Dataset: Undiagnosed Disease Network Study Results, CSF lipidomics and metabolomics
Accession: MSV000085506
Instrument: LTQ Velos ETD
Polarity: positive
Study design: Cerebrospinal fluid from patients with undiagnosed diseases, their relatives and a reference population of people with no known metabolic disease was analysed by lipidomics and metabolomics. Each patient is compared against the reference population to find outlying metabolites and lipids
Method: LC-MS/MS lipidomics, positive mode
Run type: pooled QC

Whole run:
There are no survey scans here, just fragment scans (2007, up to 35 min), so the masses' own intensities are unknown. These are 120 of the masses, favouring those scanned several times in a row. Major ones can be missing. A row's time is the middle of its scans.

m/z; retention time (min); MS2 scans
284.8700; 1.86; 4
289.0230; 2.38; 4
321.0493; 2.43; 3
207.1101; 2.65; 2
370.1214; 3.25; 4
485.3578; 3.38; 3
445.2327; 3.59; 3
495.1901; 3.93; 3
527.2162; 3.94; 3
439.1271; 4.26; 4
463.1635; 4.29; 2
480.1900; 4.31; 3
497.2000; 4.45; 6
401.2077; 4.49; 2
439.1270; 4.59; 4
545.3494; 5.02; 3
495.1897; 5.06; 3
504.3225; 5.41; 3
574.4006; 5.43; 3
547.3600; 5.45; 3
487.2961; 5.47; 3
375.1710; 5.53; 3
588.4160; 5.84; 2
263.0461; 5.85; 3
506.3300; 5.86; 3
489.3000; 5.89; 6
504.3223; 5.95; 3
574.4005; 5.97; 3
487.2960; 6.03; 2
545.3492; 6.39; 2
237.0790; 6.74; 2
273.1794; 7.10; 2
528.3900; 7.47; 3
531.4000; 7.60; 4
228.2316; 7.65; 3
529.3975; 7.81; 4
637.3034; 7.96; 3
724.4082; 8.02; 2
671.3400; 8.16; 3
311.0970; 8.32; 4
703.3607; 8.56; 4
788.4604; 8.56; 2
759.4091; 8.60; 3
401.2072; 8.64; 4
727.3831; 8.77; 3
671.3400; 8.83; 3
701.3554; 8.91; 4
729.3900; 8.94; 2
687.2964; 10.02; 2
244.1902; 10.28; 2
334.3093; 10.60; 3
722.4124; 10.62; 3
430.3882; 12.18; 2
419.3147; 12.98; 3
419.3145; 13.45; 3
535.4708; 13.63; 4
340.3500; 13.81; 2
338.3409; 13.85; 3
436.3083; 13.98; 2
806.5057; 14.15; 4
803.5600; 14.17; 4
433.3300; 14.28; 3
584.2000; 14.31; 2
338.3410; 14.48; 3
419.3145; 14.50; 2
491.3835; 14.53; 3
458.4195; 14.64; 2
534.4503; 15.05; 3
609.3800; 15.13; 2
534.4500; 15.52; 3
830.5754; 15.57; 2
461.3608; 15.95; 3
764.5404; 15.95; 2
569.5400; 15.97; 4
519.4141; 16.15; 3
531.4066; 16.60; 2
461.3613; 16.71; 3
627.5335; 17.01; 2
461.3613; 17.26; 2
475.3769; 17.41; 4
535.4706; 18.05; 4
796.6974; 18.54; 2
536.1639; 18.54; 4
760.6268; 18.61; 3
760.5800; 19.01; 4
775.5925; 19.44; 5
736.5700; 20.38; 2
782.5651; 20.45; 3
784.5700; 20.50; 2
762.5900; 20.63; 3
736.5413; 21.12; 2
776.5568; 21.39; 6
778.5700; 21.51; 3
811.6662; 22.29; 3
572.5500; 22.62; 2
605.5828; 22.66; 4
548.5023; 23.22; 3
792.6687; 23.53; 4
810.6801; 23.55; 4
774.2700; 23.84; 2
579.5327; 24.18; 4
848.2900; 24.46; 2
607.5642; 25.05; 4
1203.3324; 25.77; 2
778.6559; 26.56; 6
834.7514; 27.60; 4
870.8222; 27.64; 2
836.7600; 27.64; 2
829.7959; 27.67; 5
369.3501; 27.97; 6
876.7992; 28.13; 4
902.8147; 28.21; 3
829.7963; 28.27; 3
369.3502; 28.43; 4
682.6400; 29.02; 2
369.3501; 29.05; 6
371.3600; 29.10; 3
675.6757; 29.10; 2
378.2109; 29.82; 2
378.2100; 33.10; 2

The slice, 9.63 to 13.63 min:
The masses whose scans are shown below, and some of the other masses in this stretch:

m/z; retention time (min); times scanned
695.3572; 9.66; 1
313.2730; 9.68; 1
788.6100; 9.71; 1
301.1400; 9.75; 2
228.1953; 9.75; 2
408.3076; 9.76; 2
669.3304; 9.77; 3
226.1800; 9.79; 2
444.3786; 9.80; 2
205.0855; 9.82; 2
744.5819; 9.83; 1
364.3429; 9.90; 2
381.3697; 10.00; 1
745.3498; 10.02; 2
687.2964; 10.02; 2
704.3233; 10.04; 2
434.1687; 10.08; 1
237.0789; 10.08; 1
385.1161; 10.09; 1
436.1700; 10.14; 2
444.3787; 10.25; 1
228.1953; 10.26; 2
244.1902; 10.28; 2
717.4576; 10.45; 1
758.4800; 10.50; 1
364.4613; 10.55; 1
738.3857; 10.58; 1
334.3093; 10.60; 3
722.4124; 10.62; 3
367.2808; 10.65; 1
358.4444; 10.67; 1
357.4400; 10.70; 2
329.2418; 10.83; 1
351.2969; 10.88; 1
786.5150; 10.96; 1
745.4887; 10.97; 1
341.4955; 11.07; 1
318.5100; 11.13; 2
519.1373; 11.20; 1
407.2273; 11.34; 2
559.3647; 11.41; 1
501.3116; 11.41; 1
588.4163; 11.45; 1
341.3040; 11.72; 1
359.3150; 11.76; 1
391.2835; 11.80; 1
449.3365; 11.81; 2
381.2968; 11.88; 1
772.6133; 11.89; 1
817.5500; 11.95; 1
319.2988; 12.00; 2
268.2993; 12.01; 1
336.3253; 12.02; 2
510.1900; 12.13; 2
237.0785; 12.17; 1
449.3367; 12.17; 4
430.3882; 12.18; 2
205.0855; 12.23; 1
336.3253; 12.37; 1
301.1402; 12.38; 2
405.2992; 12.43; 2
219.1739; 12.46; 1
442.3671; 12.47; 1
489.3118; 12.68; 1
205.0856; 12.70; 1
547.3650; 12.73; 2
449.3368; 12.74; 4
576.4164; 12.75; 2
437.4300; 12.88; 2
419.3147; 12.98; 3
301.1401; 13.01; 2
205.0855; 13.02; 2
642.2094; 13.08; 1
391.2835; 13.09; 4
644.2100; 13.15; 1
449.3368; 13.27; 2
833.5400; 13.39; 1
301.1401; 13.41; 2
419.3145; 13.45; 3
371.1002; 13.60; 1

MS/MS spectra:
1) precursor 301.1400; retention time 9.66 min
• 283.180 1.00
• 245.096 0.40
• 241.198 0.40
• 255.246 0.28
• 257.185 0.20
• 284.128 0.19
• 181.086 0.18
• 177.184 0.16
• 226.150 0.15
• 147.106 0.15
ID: Ion formula C16H22NaO4+; adduct and structure open. Another ion of the same compound would help confirm this.

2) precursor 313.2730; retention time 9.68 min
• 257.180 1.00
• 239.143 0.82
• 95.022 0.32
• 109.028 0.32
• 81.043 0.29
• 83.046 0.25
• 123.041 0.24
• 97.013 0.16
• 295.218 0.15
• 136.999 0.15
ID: Ion formula C19H37O3+; adduct and structure open. This scan alone may not settle the call. Much of the strong signal is not assigned to this ion.

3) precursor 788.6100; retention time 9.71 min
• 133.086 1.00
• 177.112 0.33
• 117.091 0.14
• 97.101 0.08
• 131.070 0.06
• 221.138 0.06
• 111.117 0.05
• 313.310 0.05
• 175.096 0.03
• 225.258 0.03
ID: Tentatively CCCCCCCCCCCCCCCCOCCOCCOCCOCCOCCOCCOCCOCCOCCOCCOCCOCCO or a related isomer (C40H82O13, [M+NH4]+). (p = 0.58). Class: Organooxygen compounds.
Assigned peaks:
  97.101 = C7H13+
  111.117 = C8H15+
  117.091 = C6H13O2+
  131.070 = C6H11O3+
  133.086 = C6H13O3+
  177.112 = C8H17O4+
  221.138 = C10H21O5+
  313.310 = C20H41O2+

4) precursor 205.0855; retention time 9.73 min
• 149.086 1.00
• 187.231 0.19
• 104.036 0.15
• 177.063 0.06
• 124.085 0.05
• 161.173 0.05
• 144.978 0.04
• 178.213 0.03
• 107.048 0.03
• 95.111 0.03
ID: Ion formula probably C12H13O3+. This scan alone may not settle the call. Much of the strong signal is not assigned to this ion.

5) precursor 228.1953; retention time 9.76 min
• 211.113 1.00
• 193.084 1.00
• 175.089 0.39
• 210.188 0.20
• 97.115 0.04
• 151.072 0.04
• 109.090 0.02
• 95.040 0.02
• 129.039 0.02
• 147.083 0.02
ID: Ion formula probably C13H26NO2+. This scan alone may not settle the call. Much of the strong signal is not assigned to this ion.

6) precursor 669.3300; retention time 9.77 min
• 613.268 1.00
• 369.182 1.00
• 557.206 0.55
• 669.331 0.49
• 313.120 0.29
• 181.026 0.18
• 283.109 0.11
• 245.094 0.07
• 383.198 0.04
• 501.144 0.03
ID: Losses from the precursor: C4H8 to 613.268. Candidate ion formulas, none certain: C34H55O9P2+, score 0.22.

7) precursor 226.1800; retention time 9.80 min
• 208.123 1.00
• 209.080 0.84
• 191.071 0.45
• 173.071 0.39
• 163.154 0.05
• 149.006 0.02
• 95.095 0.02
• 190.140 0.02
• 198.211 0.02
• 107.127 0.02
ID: Ion formula C13H24NO2+; adduct and structure open. This scan alone may not settle the call. Much of the strong signal is not assigned to this ion.

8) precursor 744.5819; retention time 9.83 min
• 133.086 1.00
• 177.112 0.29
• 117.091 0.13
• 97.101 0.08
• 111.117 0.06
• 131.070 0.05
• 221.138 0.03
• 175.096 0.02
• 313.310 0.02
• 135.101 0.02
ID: Tentatively CCCCCCCCCCCCCCCCOCCOCCOCCOCCOCCOCCOCCOCCOCCOCCOCCO or a related isomer (C38H78O12, [M+NH4]+). (p = 0.62). Class: Organooxygen compounds.
Assigned peaks:
  97.101 = C7H13+
  111.117 = C8H15+
  117.091 = C6H13O2+
  131.070 = C6H11O3+
  133.086 = C6H13O3+
  177.112 = C8H17O4+

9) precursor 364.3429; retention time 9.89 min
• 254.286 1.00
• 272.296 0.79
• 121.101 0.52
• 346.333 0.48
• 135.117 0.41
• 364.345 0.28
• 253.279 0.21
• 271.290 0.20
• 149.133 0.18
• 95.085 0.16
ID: Losses from the precursor: H2O to 346.333. Fragments with one fitting formula: 149.133 C11H17+, 135.117 C10H15+, 121.101 C9H13+, 95.085 C7H11+.

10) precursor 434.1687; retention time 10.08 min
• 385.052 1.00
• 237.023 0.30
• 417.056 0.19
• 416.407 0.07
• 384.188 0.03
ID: Ion formula probably C22H26F2N3O2S+. This scan alone may not settle the call. Much of the strong signal is not assigned to this ion.

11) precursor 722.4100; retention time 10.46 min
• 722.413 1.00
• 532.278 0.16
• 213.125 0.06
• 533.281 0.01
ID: [M+Na]+ of C42H57N3O6; best candidate, uncertain: Antioxidant TH-1790, Cc1cc(C(C)(C)C)c(O)c(C)c1Cn1c(=O)n(Cc2c(C)cc(C(C)(C)C)c(O)c2C)c(=O)n(Cc2c(C)cc(C(C)(C)C)c(O)c2C)c1=O. (p = 0.57). Class: Benzene and substituted derivatives.
Assigned peaks:
  213.125 = C13H18NaO+
  722.413 = C42H57N3NaO6+ precursor
Chance of each structure for C42H57N3O6 [M+Na]+:
  Antioxidant TH-1790, Cc1cc(C(C)(C)C)c(O)c(C)c1Cn1c(=O)n(Cc2c(C)cc(C(C)(C)C)c(O)c2C)c(=O)n(Cc2c(C)cc(C(C)(C)C)c(O)c2C)c1=O: 0.57
  CCc1cc(Cn2c(=O)n(Cc3cc(CC)c(O)c(C(C)(C)C)c3)c(=O)n(Cc3cc(CC)c(O)c(C(C)(C)C)c3)c2=O)cc(C(C)(C)C)c1O: 0.04
  CC(C)c1cc(Cn2c(=O)n(Cc3cc(C(C)C)c(O)c(C(C)C)c3)c(=O)n(Cc3cc(C(C)C)c(O)c(C(C)C)c3)c2=O)cc(C(C)C)c1O: 0.04
  not listed: 0.35

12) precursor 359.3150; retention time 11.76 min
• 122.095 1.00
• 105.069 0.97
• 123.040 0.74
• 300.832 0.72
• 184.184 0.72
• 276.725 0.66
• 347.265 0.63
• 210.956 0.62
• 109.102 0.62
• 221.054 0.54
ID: Ion formula C21H43O4+; adduct and structure open. This scan alone may not settle the call.

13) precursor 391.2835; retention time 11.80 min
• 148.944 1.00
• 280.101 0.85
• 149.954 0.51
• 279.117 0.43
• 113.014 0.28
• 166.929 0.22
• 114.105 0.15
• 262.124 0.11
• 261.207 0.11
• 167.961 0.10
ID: Ion formula probably C24H39O4+. This scan alone may not settle the call. Much of the strong signal is not assigned to this ion.

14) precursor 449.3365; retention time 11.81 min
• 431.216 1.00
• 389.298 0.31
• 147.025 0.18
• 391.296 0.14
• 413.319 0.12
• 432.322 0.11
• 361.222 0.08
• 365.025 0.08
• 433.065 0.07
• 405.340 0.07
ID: Ion formula C26H45N2O4+; adduct and structure open. This scan alone may not settle the call.

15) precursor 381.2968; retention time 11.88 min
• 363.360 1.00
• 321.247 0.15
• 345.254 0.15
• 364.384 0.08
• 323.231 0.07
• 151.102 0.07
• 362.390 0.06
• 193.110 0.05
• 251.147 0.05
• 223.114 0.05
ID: Ion formula probably C21H42NaO4+. Another ion of the same compound would help confirm this. Much of the strong signal is not assigned to this ion.

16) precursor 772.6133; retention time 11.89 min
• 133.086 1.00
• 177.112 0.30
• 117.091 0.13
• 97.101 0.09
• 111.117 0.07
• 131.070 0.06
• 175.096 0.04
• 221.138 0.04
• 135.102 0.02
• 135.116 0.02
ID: Tentatively CCCCCCCCCCCCCCCCCCOCCOCCOCCOCCOCCOCCOCCOCCOCCOCCOCCO or a related isomer (C40H82O12, [M+NH4]+). (p = 0.60). Class: Organooxygen compounds.
Assigned peaks:
  97.101 = C7H13+
  111.117 = C8H15+
  117.091 = C6H13O2+
  131.070 = C6H11O3+
  133.086 = C6H13O3+
  177.112 = C8H17O4+

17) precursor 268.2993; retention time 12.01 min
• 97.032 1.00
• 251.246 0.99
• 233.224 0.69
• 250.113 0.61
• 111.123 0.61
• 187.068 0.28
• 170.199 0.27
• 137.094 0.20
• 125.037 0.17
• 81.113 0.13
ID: Ion formula probably C18H38N+.

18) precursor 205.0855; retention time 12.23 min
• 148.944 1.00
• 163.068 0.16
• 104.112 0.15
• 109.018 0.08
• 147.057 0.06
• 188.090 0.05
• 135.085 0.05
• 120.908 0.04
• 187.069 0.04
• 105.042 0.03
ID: Ion formula probably C12H13O3+. This scan alone may not settle the call. Much of the strong signal is not assigned to this ion.

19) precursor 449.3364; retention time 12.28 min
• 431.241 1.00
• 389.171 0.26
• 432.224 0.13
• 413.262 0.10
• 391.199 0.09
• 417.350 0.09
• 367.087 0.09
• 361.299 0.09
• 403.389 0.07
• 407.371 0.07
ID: Ion formula probably C26H45N2O4+. This scan alone may not settle the call. Much of the strong signal is not assigned to this ion.

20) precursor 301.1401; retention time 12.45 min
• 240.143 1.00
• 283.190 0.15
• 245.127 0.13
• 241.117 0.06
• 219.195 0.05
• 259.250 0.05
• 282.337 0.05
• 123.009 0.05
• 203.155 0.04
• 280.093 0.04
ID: Ion formula probably C16H22NaO4+. This scan alone may not settle the call.

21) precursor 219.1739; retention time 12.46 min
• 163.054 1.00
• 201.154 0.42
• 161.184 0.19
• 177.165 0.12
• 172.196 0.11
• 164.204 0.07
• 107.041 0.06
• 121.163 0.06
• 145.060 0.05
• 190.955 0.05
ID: Ion formula probably C15H23O+. This scan alone may not settle the call. Much of the strong signal is not assigned to this ion.

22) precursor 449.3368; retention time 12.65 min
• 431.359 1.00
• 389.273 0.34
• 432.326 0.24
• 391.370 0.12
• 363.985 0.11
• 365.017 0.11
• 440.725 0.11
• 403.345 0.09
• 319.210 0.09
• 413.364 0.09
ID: Ion formula probably C26H45N2O4+. This scan alone may not settle the call. Much of the strong signal is not assigned to this ion.

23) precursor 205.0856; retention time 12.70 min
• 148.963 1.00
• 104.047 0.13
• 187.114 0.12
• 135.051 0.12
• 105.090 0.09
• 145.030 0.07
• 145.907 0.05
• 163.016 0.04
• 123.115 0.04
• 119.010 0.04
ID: Ion formula probably C12H13O3+. This scan alone may not settle the call. Much of the strong signal is not assigned to this ion.

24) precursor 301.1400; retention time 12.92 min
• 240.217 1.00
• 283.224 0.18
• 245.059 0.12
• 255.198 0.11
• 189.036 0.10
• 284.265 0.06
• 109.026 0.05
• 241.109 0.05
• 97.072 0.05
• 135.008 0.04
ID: Ion formula C16H22NaO4+; adduct and structure open. This scan alone may not settle the call.

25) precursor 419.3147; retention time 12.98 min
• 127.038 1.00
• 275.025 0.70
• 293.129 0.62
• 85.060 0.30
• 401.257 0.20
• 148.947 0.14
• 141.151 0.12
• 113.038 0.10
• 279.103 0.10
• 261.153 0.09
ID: Ion formula probably C26H43O4+. This scan alone may not settle the call. Much of the strong signal is not assigned to this ion.

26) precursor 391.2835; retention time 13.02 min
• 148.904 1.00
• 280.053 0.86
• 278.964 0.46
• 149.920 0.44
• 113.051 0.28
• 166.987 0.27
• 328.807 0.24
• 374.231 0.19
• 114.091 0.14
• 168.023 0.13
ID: Ion formula probably C24H39O4+. This scan alone may not settle the call. Much of the strong signal is not assigned to this ion.

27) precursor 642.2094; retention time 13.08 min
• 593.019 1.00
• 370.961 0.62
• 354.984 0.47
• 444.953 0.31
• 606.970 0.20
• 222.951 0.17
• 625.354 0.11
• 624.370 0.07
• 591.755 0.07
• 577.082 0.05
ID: Likely siloxane background ion. This scan alone may not settle the call. (p = 0.93)

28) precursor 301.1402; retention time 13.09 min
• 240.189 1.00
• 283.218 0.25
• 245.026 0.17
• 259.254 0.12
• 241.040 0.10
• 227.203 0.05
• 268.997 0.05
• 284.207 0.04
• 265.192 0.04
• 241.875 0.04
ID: Ion formula C16H22NaO4+; adduct and structure open. This scan alone may not settle the call.

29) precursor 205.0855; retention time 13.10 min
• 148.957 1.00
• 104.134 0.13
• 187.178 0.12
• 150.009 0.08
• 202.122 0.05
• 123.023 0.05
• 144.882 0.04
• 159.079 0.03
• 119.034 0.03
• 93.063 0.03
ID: Ion formula probably C12H13O3+. This scan alone may not settle the call. Much of the strong signal is not assigned to this ion.

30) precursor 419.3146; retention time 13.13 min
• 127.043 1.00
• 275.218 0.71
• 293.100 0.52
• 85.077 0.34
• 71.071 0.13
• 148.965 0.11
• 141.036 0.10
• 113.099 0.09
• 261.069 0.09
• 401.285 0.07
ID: Ion formula probably C26H43O4+. This scan alone may not settle the call. Much of the strong signal is not assigned to this ion.

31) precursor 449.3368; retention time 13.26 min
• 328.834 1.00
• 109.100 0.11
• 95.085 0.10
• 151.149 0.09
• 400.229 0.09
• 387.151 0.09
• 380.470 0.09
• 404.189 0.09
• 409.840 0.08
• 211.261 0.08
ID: Ion formula probably C26H45N2O4+. This scan alone may not settle the call.

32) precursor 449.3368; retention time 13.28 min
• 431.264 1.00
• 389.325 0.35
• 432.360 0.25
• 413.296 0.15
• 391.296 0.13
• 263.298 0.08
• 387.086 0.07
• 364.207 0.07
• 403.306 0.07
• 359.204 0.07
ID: Ion formula probably C26H45N2O4+. This scan alone may not settle the call. Much of the strong signal is not assigned to this ion.

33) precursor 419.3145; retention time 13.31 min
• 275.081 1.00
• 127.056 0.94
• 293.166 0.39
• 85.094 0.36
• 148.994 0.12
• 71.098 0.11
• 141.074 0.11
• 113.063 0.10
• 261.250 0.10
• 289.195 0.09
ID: Ion formula C26H43O4+; adduct and structure open. This scan alone may not settle the call. Much of the strong signal is not assigned to this ion.

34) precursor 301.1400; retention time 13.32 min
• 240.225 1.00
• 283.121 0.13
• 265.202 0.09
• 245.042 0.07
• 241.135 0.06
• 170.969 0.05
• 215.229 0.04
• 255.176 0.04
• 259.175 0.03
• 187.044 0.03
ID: Ion formula C16H22NaO4+; adduct and structure open. Another ion of the same compound would help confirm this.

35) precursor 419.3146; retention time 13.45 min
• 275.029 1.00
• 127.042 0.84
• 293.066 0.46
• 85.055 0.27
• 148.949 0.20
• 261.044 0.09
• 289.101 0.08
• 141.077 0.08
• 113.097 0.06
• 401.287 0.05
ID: Ion formula probably C26H43O4+. This scan alone may not settle the call. Much of the strong signal is not assigned to this ion.

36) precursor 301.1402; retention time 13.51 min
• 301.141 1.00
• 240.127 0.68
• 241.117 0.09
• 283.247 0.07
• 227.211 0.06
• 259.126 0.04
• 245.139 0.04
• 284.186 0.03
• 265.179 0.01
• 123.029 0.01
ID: Ion formula C16H22NaO4+; adduct and structure open. Another ion of the same compound would help confirm this.

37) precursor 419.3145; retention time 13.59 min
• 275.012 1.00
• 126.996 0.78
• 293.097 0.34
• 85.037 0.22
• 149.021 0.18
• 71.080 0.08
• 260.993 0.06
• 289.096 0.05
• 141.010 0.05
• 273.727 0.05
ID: Ion formula C26H43O4+; adduct and structure open. This scan alone may not settle the call. Much of the strong signal is not assigned to this ion.

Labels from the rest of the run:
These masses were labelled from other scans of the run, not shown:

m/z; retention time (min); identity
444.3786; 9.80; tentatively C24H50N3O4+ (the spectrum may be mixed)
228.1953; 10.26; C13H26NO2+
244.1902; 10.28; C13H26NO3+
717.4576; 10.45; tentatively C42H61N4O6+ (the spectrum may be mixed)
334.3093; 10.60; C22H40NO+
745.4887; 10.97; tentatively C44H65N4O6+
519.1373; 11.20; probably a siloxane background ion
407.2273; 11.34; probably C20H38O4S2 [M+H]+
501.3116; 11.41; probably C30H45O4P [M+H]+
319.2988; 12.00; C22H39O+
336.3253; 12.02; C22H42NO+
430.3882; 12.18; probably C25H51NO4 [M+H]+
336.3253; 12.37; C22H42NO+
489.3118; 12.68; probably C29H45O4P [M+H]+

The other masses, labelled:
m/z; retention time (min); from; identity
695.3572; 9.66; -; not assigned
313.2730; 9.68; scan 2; probably C19H37O3+ (the spectrum may be mixed)
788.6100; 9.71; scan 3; tentatively CCCCCCCCCCCCCCCCOCCOCCOCCOCCOCCOCCOCCOCCOCCOCCOCCOCCO or an isomer, C40H82O13 [M+NH4]+, usually a lab contaminant
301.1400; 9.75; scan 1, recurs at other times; probably C16H22NaO4+ (perhaps background, or a peak's tail)
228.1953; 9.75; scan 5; tentatively C13H26NO2+ (the spectrum may be mixed)
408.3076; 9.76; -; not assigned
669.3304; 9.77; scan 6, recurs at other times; not assigned (perhaps background, or a peak's tail)
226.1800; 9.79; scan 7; probably C13H24NO2+ (the spectrum may be mixed)
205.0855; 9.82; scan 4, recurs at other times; tentatively C12H13O3+ (the spectrum may be mixed) (perhaps background, or a peak's tail)
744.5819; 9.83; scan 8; tentatively CCCCCCCCCCCCCCCCOCCOCCOCCOCCOCCOCCOCCOCCOCCOCCOCCO or an isomer, C38H78O12 [M+NH4]+, usually a lab contaminant
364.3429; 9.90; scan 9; not assigned
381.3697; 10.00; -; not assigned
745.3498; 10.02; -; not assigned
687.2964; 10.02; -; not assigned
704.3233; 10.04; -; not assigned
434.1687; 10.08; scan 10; tentatively C22H26F2N3O2S+ (the spectrum may be mixed)
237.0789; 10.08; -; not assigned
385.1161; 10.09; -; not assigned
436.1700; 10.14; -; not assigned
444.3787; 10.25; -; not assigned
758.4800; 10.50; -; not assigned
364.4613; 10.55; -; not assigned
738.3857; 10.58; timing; probably [M+K]+ of the molecule that gives 722.4124 (tentatively Antioxidant TH-1790), usually a lab contaminant
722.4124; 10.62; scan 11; tentatively Antioxidant TH-1790, C42H57N3O6 [M+Na]+, usually a lab contaminant
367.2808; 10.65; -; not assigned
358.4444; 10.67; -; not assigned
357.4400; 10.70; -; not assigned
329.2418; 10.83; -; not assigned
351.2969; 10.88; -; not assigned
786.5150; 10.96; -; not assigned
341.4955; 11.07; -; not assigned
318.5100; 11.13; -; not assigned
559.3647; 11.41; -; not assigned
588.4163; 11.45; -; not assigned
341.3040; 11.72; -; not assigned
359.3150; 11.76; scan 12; probably C21H43O4+
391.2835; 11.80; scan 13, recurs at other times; tentatively C24H39O4+ (the spectrum may be mixed) (perhaps background, or a peak's tail)
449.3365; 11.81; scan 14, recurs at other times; probably C26H45N2O4+ (perhaps background, or a peak's tail)
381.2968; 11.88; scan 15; tentatively C21H42NaO4+ (the spectrum may be mixed)
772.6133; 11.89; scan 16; tentatively CCCCCCCCCCCCCCCCCCOCCOCCOCCOCCOCCOCCOCCOCCOCCOCCOCCO or an isomer, C40H82O12 [M+NH4]+, usually a lab contaminant
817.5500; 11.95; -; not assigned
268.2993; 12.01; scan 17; tentatively C18H38N+
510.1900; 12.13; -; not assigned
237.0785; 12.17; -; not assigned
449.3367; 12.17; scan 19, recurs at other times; tentatively C26H45N2O4+ (the spectrum may be mixed) (perhaps background, or a peak's tail)
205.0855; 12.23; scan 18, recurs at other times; tentatively C12H13O3+ (the spectrum may be mixed) (perhaps background, or a peak's tail)
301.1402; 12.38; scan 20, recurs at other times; tentatively C16H22NaO4+ (perhaps background, or a peak's tail)
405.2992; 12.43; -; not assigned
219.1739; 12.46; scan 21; tentatively C15H23O+ (the spectrum may be mixed)
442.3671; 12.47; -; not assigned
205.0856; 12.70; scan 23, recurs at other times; tentatively C12H13O3+ (the spectrum may be mixed) (perhaps background, or a peak's tail)
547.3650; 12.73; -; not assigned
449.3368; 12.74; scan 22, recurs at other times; tentatively C26H45N2O4+ (the spectrum may be mixed) (perhaps background, or a peak's tail)
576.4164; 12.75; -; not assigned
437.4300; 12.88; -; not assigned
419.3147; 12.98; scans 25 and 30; tentatively C26H43O4+ (the spectrum may be mixed)
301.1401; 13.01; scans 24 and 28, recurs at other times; probably C16H22NaO4+ (perhaps background, or a peak's tail)
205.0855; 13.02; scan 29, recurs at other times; tentatively C12H13O3+ (the spectrum may be mixed) (perhaps background, or a peak's tail)
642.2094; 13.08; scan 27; probably a siloxane background ion
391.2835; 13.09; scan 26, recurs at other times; tentatively C24H39O4+ (the spectrum may be mixed) (perhaps background, or a peak's tail)
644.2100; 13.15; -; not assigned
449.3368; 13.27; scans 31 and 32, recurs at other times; tentatively C26H45N2O4+ (perhaps background, or a peak's tail)
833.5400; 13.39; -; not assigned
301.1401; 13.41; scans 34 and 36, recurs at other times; probably C16H22NaO4+ (perhaps background, or a peak's tail)
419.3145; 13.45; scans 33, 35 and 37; probably C26H43O4+ (the spectrum may be mixed)
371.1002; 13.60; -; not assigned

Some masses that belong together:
- At 10.62 min, 2 masses probably come from one molecule, tentatively Antioxidant TH-1790 (C42H57N3O6), usually a lab contaminant: 722.4124 [M+Na]+ and 738.3857 [M+K]+.